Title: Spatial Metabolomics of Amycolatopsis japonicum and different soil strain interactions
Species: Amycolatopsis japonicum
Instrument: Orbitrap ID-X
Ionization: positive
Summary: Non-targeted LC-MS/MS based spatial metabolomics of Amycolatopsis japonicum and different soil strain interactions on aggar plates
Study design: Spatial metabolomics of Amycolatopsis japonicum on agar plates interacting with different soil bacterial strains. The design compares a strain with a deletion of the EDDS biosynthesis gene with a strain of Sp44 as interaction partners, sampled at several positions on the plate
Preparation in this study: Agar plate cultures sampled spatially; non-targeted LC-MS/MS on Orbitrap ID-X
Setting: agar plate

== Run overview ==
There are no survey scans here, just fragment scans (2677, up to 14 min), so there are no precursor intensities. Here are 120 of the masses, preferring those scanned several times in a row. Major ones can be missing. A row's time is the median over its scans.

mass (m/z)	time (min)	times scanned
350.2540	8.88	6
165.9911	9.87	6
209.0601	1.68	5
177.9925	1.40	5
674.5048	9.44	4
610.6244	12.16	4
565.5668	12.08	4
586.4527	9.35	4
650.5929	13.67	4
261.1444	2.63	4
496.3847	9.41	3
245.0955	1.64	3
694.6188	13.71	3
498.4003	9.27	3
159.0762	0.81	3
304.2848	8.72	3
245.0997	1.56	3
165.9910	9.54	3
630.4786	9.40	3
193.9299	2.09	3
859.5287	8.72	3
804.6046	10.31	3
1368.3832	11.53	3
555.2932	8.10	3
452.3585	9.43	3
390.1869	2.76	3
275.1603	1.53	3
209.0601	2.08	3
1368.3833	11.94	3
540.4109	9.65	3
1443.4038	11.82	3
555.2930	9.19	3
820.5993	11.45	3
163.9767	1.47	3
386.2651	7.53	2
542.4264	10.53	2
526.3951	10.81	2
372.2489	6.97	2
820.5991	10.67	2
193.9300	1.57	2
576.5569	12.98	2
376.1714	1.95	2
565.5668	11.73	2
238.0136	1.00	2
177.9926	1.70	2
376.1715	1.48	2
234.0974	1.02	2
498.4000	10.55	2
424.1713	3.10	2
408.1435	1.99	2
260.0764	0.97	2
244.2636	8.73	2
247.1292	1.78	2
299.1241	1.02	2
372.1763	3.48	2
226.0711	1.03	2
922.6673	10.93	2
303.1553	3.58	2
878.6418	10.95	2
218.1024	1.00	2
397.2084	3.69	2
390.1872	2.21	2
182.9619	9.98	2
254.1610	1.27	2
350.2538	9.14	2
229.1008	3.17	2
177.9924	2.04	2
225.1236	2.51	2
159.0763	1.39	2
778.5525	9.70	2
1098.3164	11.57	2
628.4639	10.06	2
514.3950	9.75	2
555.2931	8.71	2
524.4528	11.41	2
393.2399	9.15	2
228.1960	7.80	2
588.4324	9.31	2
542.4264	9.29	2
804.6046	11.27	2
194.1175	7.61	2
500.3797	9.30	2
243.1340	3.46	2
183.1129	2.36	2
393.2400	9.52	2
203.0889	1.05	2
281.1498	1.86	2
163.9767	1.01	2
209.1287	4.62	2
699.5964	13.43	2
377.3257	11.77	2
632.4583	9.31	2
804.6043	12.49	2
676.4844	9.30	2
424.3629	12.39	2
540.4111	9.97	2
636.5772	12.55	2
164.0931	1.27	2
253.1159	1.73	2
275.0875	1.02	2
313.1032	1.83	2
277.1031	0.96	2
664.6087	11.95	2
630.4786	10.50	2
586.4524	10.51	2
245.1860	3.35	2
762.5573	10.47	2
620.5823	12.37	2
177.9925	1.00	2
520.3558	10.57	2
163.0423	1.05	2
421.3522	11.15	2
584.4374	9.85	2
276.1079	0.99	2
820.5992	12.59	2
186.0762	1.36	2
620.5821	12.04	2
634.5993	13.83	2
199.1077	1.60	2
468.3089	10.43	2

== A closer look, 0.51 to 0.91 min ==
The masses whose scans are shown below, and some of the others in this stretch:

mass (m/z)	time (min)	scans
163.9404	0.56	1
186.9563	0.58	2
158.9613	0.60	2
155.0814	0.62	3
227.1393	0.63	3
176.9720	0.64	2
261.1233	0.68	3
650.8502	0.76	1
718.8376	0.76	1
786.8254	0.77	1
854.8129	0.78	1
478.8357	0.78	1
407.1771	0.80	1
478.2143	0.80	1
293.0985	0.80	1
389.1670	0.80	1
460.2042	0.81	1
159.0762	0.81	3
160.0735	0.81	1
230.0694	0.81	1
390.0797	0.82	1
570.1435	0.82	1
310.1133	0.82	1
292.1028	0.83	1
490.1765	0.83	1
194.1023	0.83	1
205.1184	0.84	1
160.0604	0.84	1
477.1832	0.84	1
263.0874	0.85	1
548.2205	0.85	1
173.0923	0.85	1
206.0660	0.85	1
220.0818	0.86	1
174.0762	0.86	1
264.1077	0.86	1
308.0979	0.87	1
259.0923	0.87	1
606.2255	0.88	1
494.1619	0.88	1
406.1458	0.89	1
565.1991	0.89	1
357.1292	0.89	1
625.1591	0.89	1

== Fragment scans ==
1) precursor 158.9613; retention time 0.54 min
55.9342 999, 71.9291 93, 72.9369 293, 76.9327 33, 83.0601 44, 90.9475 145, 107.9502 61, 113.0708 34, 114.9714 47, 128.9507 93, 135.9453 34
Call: Likely salt cluster ion. Estimated probability 0.80.

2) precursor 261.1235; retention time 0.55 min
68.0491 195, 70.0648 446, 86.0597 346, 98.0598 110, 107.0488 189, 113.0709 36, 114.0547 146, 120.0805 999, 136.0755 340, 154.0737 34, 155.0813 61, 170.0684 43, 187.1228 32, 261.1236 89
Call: Composition C14H17N2O3+; not identified further. Estimated probability 1.00.
Annotated peaks:
68.0491 C4H6N+
70.0648 C4H8N+
86.0597 C4H8NO+
98.0598 C5H8NO+
107.0488 C7H7O+
114.0547 C5H8NO2+
120.0805 C8H10N+
136.0755 C8H10NO+
155.0813 C7H11N2O2+
261.1236 C14H17N2O3+ (precursor)

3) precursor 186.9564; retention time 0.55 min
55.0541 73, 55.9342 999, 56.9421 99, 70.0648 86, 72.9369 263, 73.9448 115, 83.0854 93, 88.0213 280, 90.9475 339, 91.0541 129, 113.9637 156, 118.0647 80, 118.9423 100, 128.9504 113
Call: Likely inorganic or metal-containing ion. Estimated probability 0.80.

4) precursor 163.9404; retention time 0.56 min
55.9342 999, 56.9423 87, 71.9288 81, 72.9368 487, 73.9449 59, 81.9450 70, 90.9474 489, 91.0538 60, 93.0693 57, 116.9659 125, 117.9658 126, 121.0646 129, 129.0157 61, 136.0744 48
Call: Likely inorganic or metal-containing ion. Estimated probability 0.80.

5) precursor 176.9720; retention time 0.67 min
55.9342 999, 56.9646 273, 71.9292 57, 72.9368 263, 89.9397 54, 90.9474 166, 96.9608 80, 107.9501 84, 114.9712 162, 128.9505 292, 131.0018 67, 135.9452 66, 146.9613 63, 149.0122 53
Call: Likely inorganic or metal-containing ion. Estimated probability 0.80.

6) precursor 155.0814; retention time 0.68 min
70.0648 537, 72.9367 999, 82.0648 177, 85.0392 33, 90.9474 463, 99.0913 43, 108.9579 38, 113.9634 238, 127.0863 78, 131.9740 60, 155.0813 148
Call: Best ion formula, uncertain: C7H11N2O2+. Some main peaks are unassigned, so the spectrum may be mixed.

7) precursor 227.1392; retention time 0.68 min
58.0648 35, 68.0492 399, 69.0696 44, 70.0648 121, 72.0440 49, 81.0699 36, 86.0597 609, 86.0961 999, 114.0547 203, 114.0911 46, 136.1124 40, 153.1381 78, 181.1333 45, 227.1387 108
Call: Formula C11H18N2O3, ion [M+H]+. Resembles cyclo(L-Leu-L-4-Hyp) (CC(C)CC1NC(=O)C2CC(O)CN2C1=O) but not peak for peak; possibly an isomer.
Annotated peaks:
58.0648 C3H8N+
68.0492 C4H6N+
69.0696 C5H9+
70.0648 C4H8N+
72.0440 C3H6NO+
81.0699 C6H9+
86.0597 C4H8NO+
86.0961 C5H12N+
114.0547 C5H8NO2+
114.0911 C6H12NO+
136.1124 C9H14N+ (loss of C2H5NO3)
153.1381 C9H17N2+ (loss of C2H2O3)
181.1333 C10H17N2O+ (loss of CH2O2)
227.1387 C11H19N2O3+ (precursor)

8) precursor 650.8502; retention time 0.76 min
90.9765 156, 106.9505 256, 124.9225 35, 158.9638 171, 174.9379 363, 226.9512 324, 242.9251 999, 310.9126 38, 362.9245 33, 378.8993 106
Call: Likely inorganic or metal-containing ion. Estimated probability 0.80.

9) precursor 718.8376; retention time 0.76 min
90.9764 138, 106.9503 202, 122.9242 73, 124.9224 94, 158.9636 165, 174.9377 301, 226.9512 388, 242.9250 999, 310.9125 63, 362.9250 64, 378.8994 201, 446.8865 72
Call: Likely salt cluster ion: C10H10O20Na10K+. Estimated probability 0.83.

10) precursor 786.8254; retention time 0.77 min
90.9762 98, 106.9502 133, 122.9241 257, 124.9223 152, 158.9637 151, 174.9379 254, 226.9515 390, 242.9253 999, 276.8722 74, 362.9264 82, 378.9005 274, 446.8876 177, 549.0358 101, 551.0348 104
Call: Likely salt cluster ion: C11H7O18F6Na9K+. Estimated probability 0.91.

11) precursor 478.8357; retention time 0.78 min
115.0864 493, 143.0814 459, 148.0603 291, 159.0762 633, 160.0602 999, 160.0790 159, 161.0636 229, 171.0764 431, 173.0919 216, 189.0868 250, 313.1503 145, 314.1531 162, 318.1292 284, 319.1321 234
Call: Likely inorganic or metal-containing ion. This scan alone may not settle the call. Estimated probability 0.78.

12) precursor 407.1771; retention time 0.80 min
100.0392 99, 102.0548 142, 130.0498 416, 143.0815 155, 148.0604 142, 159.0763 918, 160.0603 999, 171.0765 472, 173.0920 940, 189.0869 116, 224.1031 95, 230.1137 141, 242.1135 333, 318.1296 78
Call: Ion C15H27N4O9+, likely [M+H]+ of C15H26N4O9; structure open. Estimated probability 0.96.
Possible structures for C15H26N4O9 [M+H]+ (probability):
CNC(=O)CN(CCN(CCN(CC(=O)O)CC(=O)O)CC(=O)O)CC(=O)O 11%
none of these 89%
Annotated peaks:
100.0392 C4H6NO2+
102.0548 C4H8NO2+
130.0498 C5H8NO3+
143.0815 C6H11N2O2+
148.0604 C5H10NO4+
159.0763 C6H11N2O3+
160.0603 C6H10NO4+
171.0765 C7H11N2O3+
173.0920 C7H13N2O3+
189.0869 C7H13N2O4+
224.1031 C10H14N3O3+
230.1137 C9H16N3O4+
242.1135 C10H16N3O4+
318.1296 C12H20N3O7+ (loss of C3H7NO2)

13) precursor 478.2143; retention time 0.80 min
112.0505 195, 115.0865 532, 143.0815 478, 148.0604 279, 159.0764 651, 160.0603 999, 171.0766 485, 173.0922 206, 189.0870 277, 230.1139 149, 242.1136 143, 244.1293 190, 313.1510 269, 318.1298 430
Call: Ion C18H32N5O10+, likely [M+H]+ of C18H31N5O10; structure open. Estimated probability 0.81.
Annotated peaks:
112.0505 C4H6N3O+
115.0865 C5H11N2O+
143.0815 C6H11N2O2+
148.0604 C5H10NO4+
159.0764 C6H11N2O3+
160.0603 C6H10NO4+
171.0766 C7H11N2O3+
173.0922 C7H13N2O3+
189.0870 C7H13N2O4+
230.1139 C9H16N3O4+
242.1136 C10H16N3O4+
244.1293 C10H18N3O4+
318.1298 C12H20N3O7+

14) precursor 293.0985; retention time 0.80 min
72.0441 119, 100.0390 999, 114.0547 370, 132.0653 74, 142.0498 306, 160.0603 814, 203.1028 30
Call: [M+H]+ of EDDS (C10H16N2O8); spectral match. OC(=O)C(CC(=O)O)NCCNC(CC(=O)O)C(=O)O Regioisomers cannot be ruled out by MS2.
Annotated peaks:
72.0441 C3H6NO+
100.0390 C4H6NO2+
114.0547 C5H8NO2+
132.0653 C5H10NO3+
142.0498 C6H8NO3+
160.0603 C6H10NO4+ (*CCNC(CC(=O)O)C(=O)O)
203.1028 C8H15N2O4+ (loss of C2H2O4)

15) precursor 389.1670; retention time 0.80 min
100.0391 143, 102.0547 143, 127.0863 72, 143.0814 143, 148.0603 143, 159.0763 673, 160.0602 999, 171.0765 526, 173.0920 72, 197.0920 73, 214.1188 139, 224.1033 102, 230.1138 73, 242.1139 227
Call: Comes out with scan 12, and the two masses fit one molecule, C15H26N4O9, as [M+H]+ there and [M+H-H2O]+ here. So this ion is probably C15H25N4O8+.
Annotated peaks:
100.0391 C4H6NO2+
102.0547 C4H8NO2+
127.0863 C6H11N2O+
143.0814 C6H11N2O2+
148.0603 C5H10NO4+
159.0763 C6H11N2O3+
160.0602 C6H10NO4+
171.0765 C7H11N2O3+
173.0920 C7H13N2O3+
197.0920 C9H13N2O3+
214.1188 C9H16N3O3+
224.1033 C10H14N3O3+
230.1138 C9H16N3O4+
242.1139 C10H16N3O4+

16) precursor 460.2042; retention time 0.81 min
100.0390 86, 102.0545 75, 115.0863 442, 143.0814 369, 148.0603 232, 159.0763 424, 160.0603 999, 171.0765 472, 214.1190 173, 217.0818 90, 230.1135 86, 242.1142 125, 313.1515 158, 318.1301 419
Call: Elutes with scan 13, and the two masses fit one molecule, C18H31N5O10, as [M+H]+ there and [M+H-H2O]+ here. The ion is then C18H30N5O9+.
Annotated peaks:
100.0390 C4H6NO2+
102.0545 C4H8NO2+
115.0863 C5H11N2O+
143.0814 C6H11N2O2+
148.0603 C5H10NO4+
159.0763 C6H11N2O3+
160.0603 C6H10NO4+
171.0765 C7H11N2O3+
214.1190 C9H16N3O3+
217.0818 C8H13N2O5+
230.1135 C9H16N3O4+
242.1142 C12H18O5+•
313.1515 C15H23NO6+•
318.1301 C14H22O8+•

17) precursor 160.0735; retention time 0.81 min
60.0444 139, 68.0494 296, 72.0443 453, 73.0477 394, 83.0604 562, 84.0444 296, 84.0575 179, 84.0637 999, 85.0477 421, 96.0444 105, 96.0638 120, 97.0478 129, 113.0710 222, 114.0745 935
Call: Best ion formula, uncertain: C8H11NNaO+. Another ion of the same compound would help confirm this. Some main peaks are unassigned, so the spectrum may be mixed.

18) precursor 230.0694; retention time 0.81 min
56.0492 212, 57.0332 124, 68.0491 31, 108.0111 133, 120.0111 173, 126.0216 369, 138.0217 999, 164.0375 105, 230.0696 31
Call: [M+H]+ of TES (C6H15NO6S); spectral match. O=S(=O)(O)CCNC(CO)(CO)CO.
Annotated peaks:
56.0492 C3H6N+
57.0332 C3H5O+
108.0111 C2H6NO2S+
120.0111 C3H6NO2S+
126.0216 C2H8NO3S+
138.0217 C3H8NO3S+ (loss of C3H8O3)
164.0375 C5H10NO3S+
230.0696 C6H16NO6S+ (precursor)

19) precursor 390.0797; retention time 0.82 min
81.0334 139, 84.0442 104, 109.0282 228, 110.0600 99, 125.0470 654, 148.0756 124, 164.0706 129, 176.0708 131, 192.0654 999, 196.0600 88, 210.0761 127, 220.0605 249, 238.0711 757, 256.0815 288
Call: Ion C11H21NO12P+, likely [M+H]+ of C11H20NO12P; structure open. Estimated probability 0.94.
Possible structures for C11H20NO12P [M+H]+ (probability):
O=C(O)CCC(NCC(=O)C(O)C(O)C(O)COP(=O)(O)O)C(=O)O (in silico) 12%
none of these 88%
Annotated peaks:
81.0334 C5H5O+
84.0442 C4H6NO+
109.0282 C6H5O2+
110.0600 C6H8NO+
125.0470 C6H7NO2+•
148.0756 C9H10NO+
164.0706 C9H10NO2+
176.0708 C10H10NO2+
192.0654 C10H10NO3+
196.0600 C9H10NO4+
210.0761 C10H12NO4+

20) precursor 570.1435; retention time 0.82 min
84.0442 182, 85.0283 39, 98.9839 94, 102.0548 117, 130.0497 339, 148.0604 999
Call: Tentative formulas, best first: C17H33NO18P+ 0.68; C22H29NNaO15+ 0.31. If C17H33NO18P+: assigned product ions: 148.0604 C5H10NO4+, 130.0497 C5H8NO3+, 102.0548 C4H8NO2+, 98.9839 H4O4P+, 84.0442 C4H6NO+.

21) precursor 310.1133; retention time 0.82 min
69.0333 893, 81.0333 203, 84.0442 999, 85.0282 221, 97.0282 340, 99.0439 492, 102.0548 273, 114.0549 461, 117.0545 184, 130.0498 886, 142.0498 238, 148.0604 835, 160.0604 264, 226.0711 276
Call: Ion C11H20NO9+, likely [M+H]+ of C11H19NO9; structure open. Estimated probability 0.99.
Possible structures for C11H19NO9 [M+H]+ (probability):
O=C(O)CCC(NCC(=O)C(O)C(O)C(O)CO)C(=O)O 35%
none of these 65%
Annotated peaks:
69.0333 C4H5O+
81.0333 C5H5O+
84.0442 C4H6NO+
85.0282 C4H5O2+
97.0282 C5H5O2+
99.0439 C5H7O2+
102.0548 C4H8NO2+
114.0549 C5H8NO2+
117.0545 C5H9O3+
130.0498 C5H8NO3+
142.0498 C6H8NO3+
148.0604 C5H10NO4+
160.0604 C6H10NO4+
226.0711 C10H12NO5+

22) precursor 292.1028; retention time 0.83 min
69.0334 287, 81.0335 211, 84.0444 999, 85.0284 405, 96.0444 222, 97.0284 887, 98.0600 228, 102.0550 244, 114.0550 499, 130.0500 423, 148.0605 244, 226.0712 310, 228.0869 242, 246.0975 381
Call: Appears at about the same time as scan 21, and the two masses fit one molecule, C11H19NO9, as [M+H]+ there and [M+H-H2O]+ here. The ion is then C11H18NO8+.
Annotated peaks:
69.0334 C4H5O+
81.0335 C5H5O+
84.0444 C4H6NO+
85.0284 C4H5O2+
96.0444 C5H6NO+
97.0284 C5H5O2+
98.0600 C5H8NO+
102.0550 C4H8NO2+
114.0550 C5H8NO2+
130.0500 C5H8NO3+
148.0605 C5H10NO4+
226.0712 C10H12NO5+
228.0869 C10H14NO5+ (loss of CH2O2 + H2O)
246.0975 C10H16NO6+ (loss of CH2O2)

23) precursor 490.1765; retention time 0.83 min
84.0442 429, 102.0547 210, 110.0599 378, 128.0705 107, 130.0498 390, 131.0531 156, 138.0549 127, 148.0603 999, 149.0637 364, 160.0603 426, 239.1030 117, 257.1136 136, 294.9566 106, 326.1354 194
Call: Fragments with one fitting formula: 160.0603 C6H10NO4+, 148.0603 C5H10NO4+, 138.0549 C7H8NO2+, 130.0498 C5H8NO3+, 128.0705 C6H10NO2+, 110.0599 C6H8NO+, 102.0547 C4H8NO2+, 84.0442 C4H6NO+. Often a marker: 84.0442 (glutamate or glutamine fragment); isomers are possible.

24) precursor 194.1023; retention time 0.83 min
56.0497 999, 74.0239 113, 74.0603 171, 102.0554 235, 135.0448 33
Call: Ion C7H16NO5+, likely [M+H]+ of C7H15NO5; structure open. Estimated probability 0.99.
Possible structures for C7H15NO5 [M+H]+ (probability):
NC(CCOCC(O)CO)C(=O)O (in silico) 15%
none of these 85%
Annotated peaks:
56.0497 C3H6N+
74.0239 C2H4NO2+
74.0603 C3H8NO+
102.0554 C4H8NO2+ (loss of C3H8O3)

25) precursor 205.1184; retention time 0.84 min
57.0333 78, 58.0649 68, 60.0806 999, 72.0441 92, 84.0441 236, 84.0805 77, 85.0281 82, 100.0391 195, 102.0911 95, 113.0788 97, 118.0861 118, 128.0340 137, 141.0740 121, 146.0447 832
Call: Composition C8H17N2O4+; not identified further. Estimated probability 0.98.
Annotated peaks:
57.0333 C3H5O+
58.0649 C3H8N+
60.0806 C3H10N+
72.0441 C3H6NO+
84.0441 C4H6NO+
84.0805 C5H10N+
85.0281 C4H5O2+
100.0391 C4H6NO2+
102.0911 C5H12NO+
118.0861 C5H12NO2+ (loss of C3H5NO2)
128.0340 C5H6NO3+
146.0447 C5H8NO4+ (loss of C3H9N)

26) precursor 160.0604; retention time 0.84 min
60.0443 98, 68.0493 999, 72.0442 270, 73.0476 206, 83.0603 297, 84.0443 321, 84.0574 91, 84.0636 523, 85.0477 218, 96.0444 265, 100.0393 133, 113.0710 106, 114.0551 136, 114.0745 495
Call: Composition C6H10NO4+; not identified further. Estimated probability 0.99.
Annotated peaks:
60.0443 C2H6NO+
68.0493 C4H6N+ (loss of C2H4O4)
72.0442 C3H6NO+ (loss of C3H4O3)
84.0443 C4H6NO+ (loss of C2H4O3)
96.0444 C5H6NO+ (loss of CH2O2 + H2O)
100.0393 C4H6NO2+ (loss of C2H4O2)
114.0551 C5H8NO2+ (loss of CH2O2)

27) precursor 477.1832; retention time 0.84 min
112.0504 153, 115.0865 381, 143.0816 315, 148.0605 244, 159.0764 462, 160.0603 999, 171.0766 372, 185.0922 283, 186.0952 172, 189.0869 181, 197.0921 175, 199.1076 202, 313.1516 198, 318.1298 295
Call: Best ion formula, uncertain: C18H29N4O11+. Estimated probability 0.58.
Possible structures (probability):
COC(=O)C(CC(=O)O)NC(=O)C(C)NC(=O)C(C)NC(=O)C(CC(=O)O)NC(=O)C(C)O as [M+H]+ (in silico) 11%
O=C(O)CN(CCN(CCN(CC(=O)O)CC(=O)O)CC(=O)O)CCN(CC(=O)O)CC(=O)O as [M+H-H2O]+ 3%
none of these 86%
Annotated peaks:
112.0504 C4H6N3O+
115.0865 C5H11N2O+
143.0816 C6H11N2O2+
148.0605 C5H10NO4+
159.0764 C6H11N2O3+
160.0603 C6H10NO4+
171.0766 C7H11N2O3+
185.0922 C8H13N2O3+
189.0869 C7H13N2O4+
197.0921 C9H13N2O3+
199.1076 C9H15N2O3+
313.1516 C15H23NO6+•
318.1298 C12H20N3O7+

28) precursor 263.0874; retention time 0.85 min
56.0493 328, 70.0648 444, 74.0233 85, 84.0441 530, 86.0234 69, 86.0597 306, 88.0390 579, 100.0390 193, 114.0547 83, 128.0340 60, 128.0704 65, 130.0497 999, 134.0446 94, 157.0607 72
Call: Ion C9H15N2O7+, likely [M+H]+ of C9H14N2O7; structure open. Estimated probability 0.98.
Annotated peaks:
56.0493 C3H6N+
70.0648 C4H8N+
74.0233 C2H4NO2+
84.0441 C4H6NO+
86.0234 C3H4NO2+
86.0597 C4H8NO+
88.0390 C3H6NO2+
100.0390 C4H6NO2+
114.0547 C5H8NO2+
128.0340 C5H6NO3+
128.0704 C6H10NO2+
130.0497 C5H8NO3+
134.0446 C4H8NO4+
157.0607 C6H9N2O3+

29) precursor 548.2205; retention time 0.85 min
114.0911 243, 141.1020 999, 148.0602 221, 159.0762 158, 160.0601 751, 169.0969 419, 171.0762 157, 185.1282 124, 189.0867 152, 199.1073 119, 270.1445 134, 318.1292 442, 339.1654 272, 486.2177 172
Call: Ion C21H34N5O12+, likely [M+H]+ of C21H33N5O12; structure open. Estimated probability 0.77.
Annotated peaks:
114.0911 C6H12NO+
141.1020 C7H13N2O+
148.0602 C5H10NO4+
159.0762 C6H11N2O3+
160.0601 C6H10NO4+
169.0969 C8H13N2O2+
171.0762 C7H11N2O3+
185.1282 C9H17N2O2+
189.0867 C7H13N2O4+
199.1073 C9H15N2O3+
270.1445 C12H20N3O4+
318.1292 C12H20N3O7+
486.2177 C20H32N5O9+ (loss of CH2O3)

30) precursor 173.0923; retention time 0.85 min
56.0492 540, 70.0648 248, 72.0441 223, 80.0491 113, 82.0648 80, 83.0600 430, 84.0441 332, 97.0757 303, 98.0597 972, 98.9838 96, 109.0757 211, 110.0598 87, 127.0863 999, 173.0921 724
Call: Composition C7H13N2O3+; not identified further. Estimated probability 0.98.
Annotated peaks:
56.0492 C3H6N+
70.0648 C4H8N+
72.0441 C3H6NO+
80.0491 C5H6N+ (loss of C2H7NO3)
82.0648 C5H8N+ (loss of C2H5NO3)
83.0600 C4H7N2+ (loss of C3H6O3)
84.0441 C4H6NO+ (loss of C3H7NO2)
97.0757 C5H9N2+ (loss of C2H4O3)
98.0597 C5H8NO+ (loss of C2H5NO2)
109.0757 C6H9N2+ (loss of CH2O2 + H2O)
110.0598 C6H8NO+ (loss of CH5NO2)
127.0863 C6H11N2O+ (loss of CH2O2)
173.0921 C7H13N2O3+ (precursor)

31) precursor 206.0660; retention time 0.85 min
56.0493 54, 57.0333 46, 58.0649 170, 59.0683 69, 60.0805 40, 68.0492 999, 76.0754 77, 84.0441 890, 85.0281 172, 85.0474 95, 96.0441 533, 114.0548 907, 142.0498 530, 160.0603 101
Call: Ion C7H12NO6+, likely [M+H]+ of C7H11NO6; structure open. Estimated probability 0.99.
Possible structures for C7H11NO6 [M+H]+ (probability):
2-(carboxymethylamino)pentanedioic acid, O=C(O)CCC(NCC(=O)O)C(=O)O 49%
none of these 51%
Annotated peaks:
56.0493 C3H6N+
57.0333 C3H5O+
58.0649 C3H8N+
68.0492 C4H6N+
76.0754 C3H10NO+
84.0441 C4H6NO+
85.0281 C4H5O2+
96.0441 C5H6NO+
114.0548 C5H8NO2+ (loss of C2H4O4)
142.0498 C6H8NO3+ (loss of CH2O2 + H2O)
160.0603 C6H10NO4+ (loss of CH2O2)

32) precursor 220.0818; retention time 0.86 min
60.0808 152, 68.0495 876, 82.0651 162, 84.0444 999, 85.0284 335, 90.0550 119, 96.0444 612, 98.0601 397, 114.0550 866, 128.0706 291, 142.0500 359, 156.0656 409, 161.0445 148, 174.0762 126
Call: Ion C8H14NO6+, likely [M+H]+ of C8H13NO6; structure open. Estimated probability 1.00. Likely class: Carboxylic acids and derivatives.
Possible structures for C8H13NO6 [M+H]+ (probability):
2-[(2-methoxyacetyl)amino]pentanedioic acid, COCC(=O)NC(CCC(=O)O)C(=O)O 37%
none of these 63%
Annotated peaks:
60.0808 C3H10N+
68.0495 C4H6N+
82.0651 C5H8N+
84.0444 C4H6NO+
85.0284 C4H5O2+
90.0550 C3H8NO2+
96.0444 C5H6NO+
98.0601 C5H8NO+
114.0550 C5H8NO2+
128.0706 C6H10NO2+ (loss of C2H4O4)
142.0500 C6H8NO3+ (loss of C2H6O3)
156.0656 C7H10NO3+ (loss of CH2O2 + H2O)
161.0445 C6H9O5+ (loss of C2H5NO)
174.0762 C7H12NO4+ (loss of CH2O2)

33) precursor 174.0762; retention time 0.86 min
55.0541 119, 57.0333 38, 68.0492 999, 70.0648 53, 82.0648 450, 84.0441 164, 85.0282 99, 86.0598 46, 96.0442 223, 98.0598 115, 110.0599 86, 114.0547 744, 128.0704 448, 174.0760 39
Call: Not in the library, but it fragments like a known compound (CC(=O)OCC(NC(C)C(=O)O)C(=O)O) offset by -46.0055 = -CH2O2. Formula C7H11NO4, [M+H]+. The link is tentative.
Annotated peaks:
68.0492 C4H6N+
70.0648 C4H8N+
82.0648 C5H8N+ (loss of C2H4O4)
84.0441 C4H6NO+ (loss of C3H6O3)
85.0282 C4H5O2+ (loss of C3H7NO2)
86.0598 C4H8NO+ (loss of C3H4O3)
96.0442 C5H6NO+ (loss of C2H6O3)
114.0547 C5H8NO2+ (loss of C2H4O2)
128.0704 C6H10NO2+ (loss of CH2O2)
174.0760 C7H12NO4+ (precursor)

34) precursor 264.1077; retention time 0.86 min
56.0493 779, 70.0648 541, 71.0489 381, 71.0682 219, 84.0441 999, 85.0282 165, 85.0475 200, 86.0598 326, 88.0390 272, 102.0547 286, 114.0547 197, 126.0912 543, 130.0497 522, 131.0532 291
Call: Ion C10H18NO7+, likely [M+H]+ of C10H17NO7; structure open. Estimated probability 0.99.
Annotated peaks:
56.0493 C3H6N+
70.0648 C4H8N+
71.0489 C4H7O+
84.0441 C4H6NO+
85.0282 C4H5O2+
86.0598 C4H8NO+
88.0390 C3H6NO2+
102.0547 C4H8NO2+
114.0547 C5H8NO2+
126.0912 C7H12NO+
130.0497 C5H8NO3+

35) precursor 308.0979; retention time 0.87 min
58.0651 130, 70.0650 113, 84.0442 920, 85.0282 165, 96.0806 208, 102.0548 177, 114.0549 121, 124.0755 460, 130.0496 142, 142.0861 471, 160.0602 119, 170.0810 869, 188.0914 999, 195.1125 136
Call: Composition C11H18NO9+; not identified further. Estimated probability 0.95. Likely class: Carboxylic acids and derivatives.
Annotated peaks:
58.0651 C3H8N+
70.0650 C4H8N+
84.0442 C4H6NO+
85.0282 C4H5O2+
96.0806 C6H10N+
102.0548 C4H8NO2+
114.0549 C5H8NO2+
124.0755 C7H10NO+
130.0496 C5H8NO3+
142.0861 C7H12NO2+
160.0602 C6H10NO4+
170.0810 C8H12NO3+
188.0914 C8H14NO4+

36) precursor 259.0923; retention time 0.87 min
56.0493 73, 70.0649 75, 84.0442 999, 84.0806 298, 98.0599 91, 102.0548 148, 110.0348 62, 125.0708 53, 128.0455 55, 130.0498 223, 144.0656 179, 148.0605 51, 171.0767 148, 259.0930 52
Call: Composition C10H15N2O6+; not identified further. Estimated probability 0.97.
Annotated peaks:
56.0493 C3H6N+
70.0649 C4H8N+
84.0442 C4H6NO+
84.0806 C5H10N+
98.0599 C5H8NO+
102.0548 C4H8NO2+
125.0708 C6H9N2O+
130.0498 C5H8NO3+
144.0656 C6H10NO3+
148.0605 C5H10NO4+
171.0767 C7H11N2O3+ (loss of C3H4O3)
259.0930 C10H15N2O6+ (precursor)

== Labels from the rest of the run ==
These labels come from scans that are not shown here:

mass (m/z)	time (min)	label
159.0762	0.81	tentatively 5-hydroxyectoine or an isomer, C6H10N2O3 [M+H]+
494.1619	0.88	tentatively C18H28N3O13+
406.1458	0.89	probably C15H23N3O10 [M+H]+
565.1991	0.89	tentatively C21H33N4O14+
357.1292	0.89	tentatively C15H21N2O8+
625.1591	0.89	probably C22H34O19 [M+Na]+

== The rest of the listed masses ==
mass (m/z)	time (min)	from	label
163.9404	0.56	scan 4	probably an inorganic or metal-containing ion
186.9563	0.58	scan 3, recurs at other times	probably an inorganic or metal-containing ion (perhaps background, or a peak's tail)
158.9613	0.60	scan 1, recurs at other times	probably a salt cluster ion (perhaps background, or a peak's tail)
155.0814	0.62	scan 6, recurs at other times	tentatively C7H11N2O2+ (the spectrum may be mixed) (perhaps background, or a peak's tail)
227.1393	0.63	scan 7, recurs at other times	tentatively cyclo(L-Leu-L-4-Hyp) or an isomer, C11H18N2O3 [M+H]+ (perhaps background, or a peak's tail)
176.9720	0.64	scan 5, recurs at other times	probably an inorganic or metal-containing ion (perhaps background, or a peak's tail)
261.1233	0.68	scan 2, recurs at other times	C14H17N2O3+ (perhaps background, or a peak's tail)
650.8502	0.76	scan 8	probably an inorganic or metal-containing ion
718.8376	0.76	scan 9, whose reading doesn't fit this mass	unassigned
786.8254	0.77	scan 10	probably a salt cluster ion
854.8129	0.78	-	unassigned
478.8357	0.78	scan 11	probably an inorganic or metal-containing ion
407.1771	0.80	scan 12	probably C15H26N4O9 [M+H]+
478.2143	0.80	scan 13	probably C18H31N5O10 [M+H]+
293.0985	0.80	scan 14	putatively EDDS, C10H16N2O8 [M+H]+
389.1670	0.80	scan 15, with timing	probably [M+H-H2O]+ of the molecule that gives 407.1771 (C15H26N4O9)
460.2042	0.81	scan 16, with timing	probably [M+H-H2O]+ of the molecule that gives 478.2143 (C18H31N5O10)
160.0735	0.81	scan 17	tentatively C8H11NNaO+ (the spectrum may be mixed)
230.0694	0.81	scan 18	putatively TES, C6H15NO6S [M+H]+, usually a lab contaminant
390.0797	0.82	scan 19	probably C11H20NO12P [M+H]+
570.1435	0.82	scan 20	unassigned
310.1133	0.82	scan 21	probably C11H19NO9 [M+H]+
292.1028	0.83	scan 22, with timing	probably [M+H-H2O]+ of the molecule that gives 310.1133 (C11H19NO9)
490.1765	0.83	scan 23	unassigned
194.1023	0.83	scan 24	probably C7H15NO5 [M+H]+
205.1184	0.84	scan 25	C8H17N2O4+
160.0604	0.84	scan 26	C6H10NO4+
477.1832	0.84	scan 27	tentatively C18H29N4O11+
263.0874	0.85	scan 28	probably C9H14N2O7 [M+H]+
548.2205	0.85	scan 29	probably C21H33N5O12 [M+H]+
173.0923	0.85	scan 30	C7H13N2O3+
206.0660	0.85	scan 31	probably C7H11NO6 [M+H]+
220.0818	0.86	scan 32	probably C8H13NO6 [M+H]+
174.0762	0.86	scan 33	probably C7H11NO4 [M+H]+
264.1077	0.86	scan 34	probably C10H17NO7 [M+H]+
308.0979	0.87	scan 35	C11H18NO9+
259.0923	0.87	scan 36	C10H15N2O6+
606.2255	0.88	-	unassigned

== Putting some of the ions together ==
- At 0.80 min, 2 masses probably come from one molecule, C15H26N4O9: 407.1771 [M+H]+ and 389.1670 [M+H-H2O]+.
- At 0.80 min, 2 masses probably come from one molecule, C18H31N5O10: 478.2143 [M+H]+ and 460.2042 [M+H-H2O]+.
- At 0.82 min, 2 masses probably come from one molecule, C11H19NO9: 310.1133 [M+H]+ and 292.1028 [M+H-H2O]+.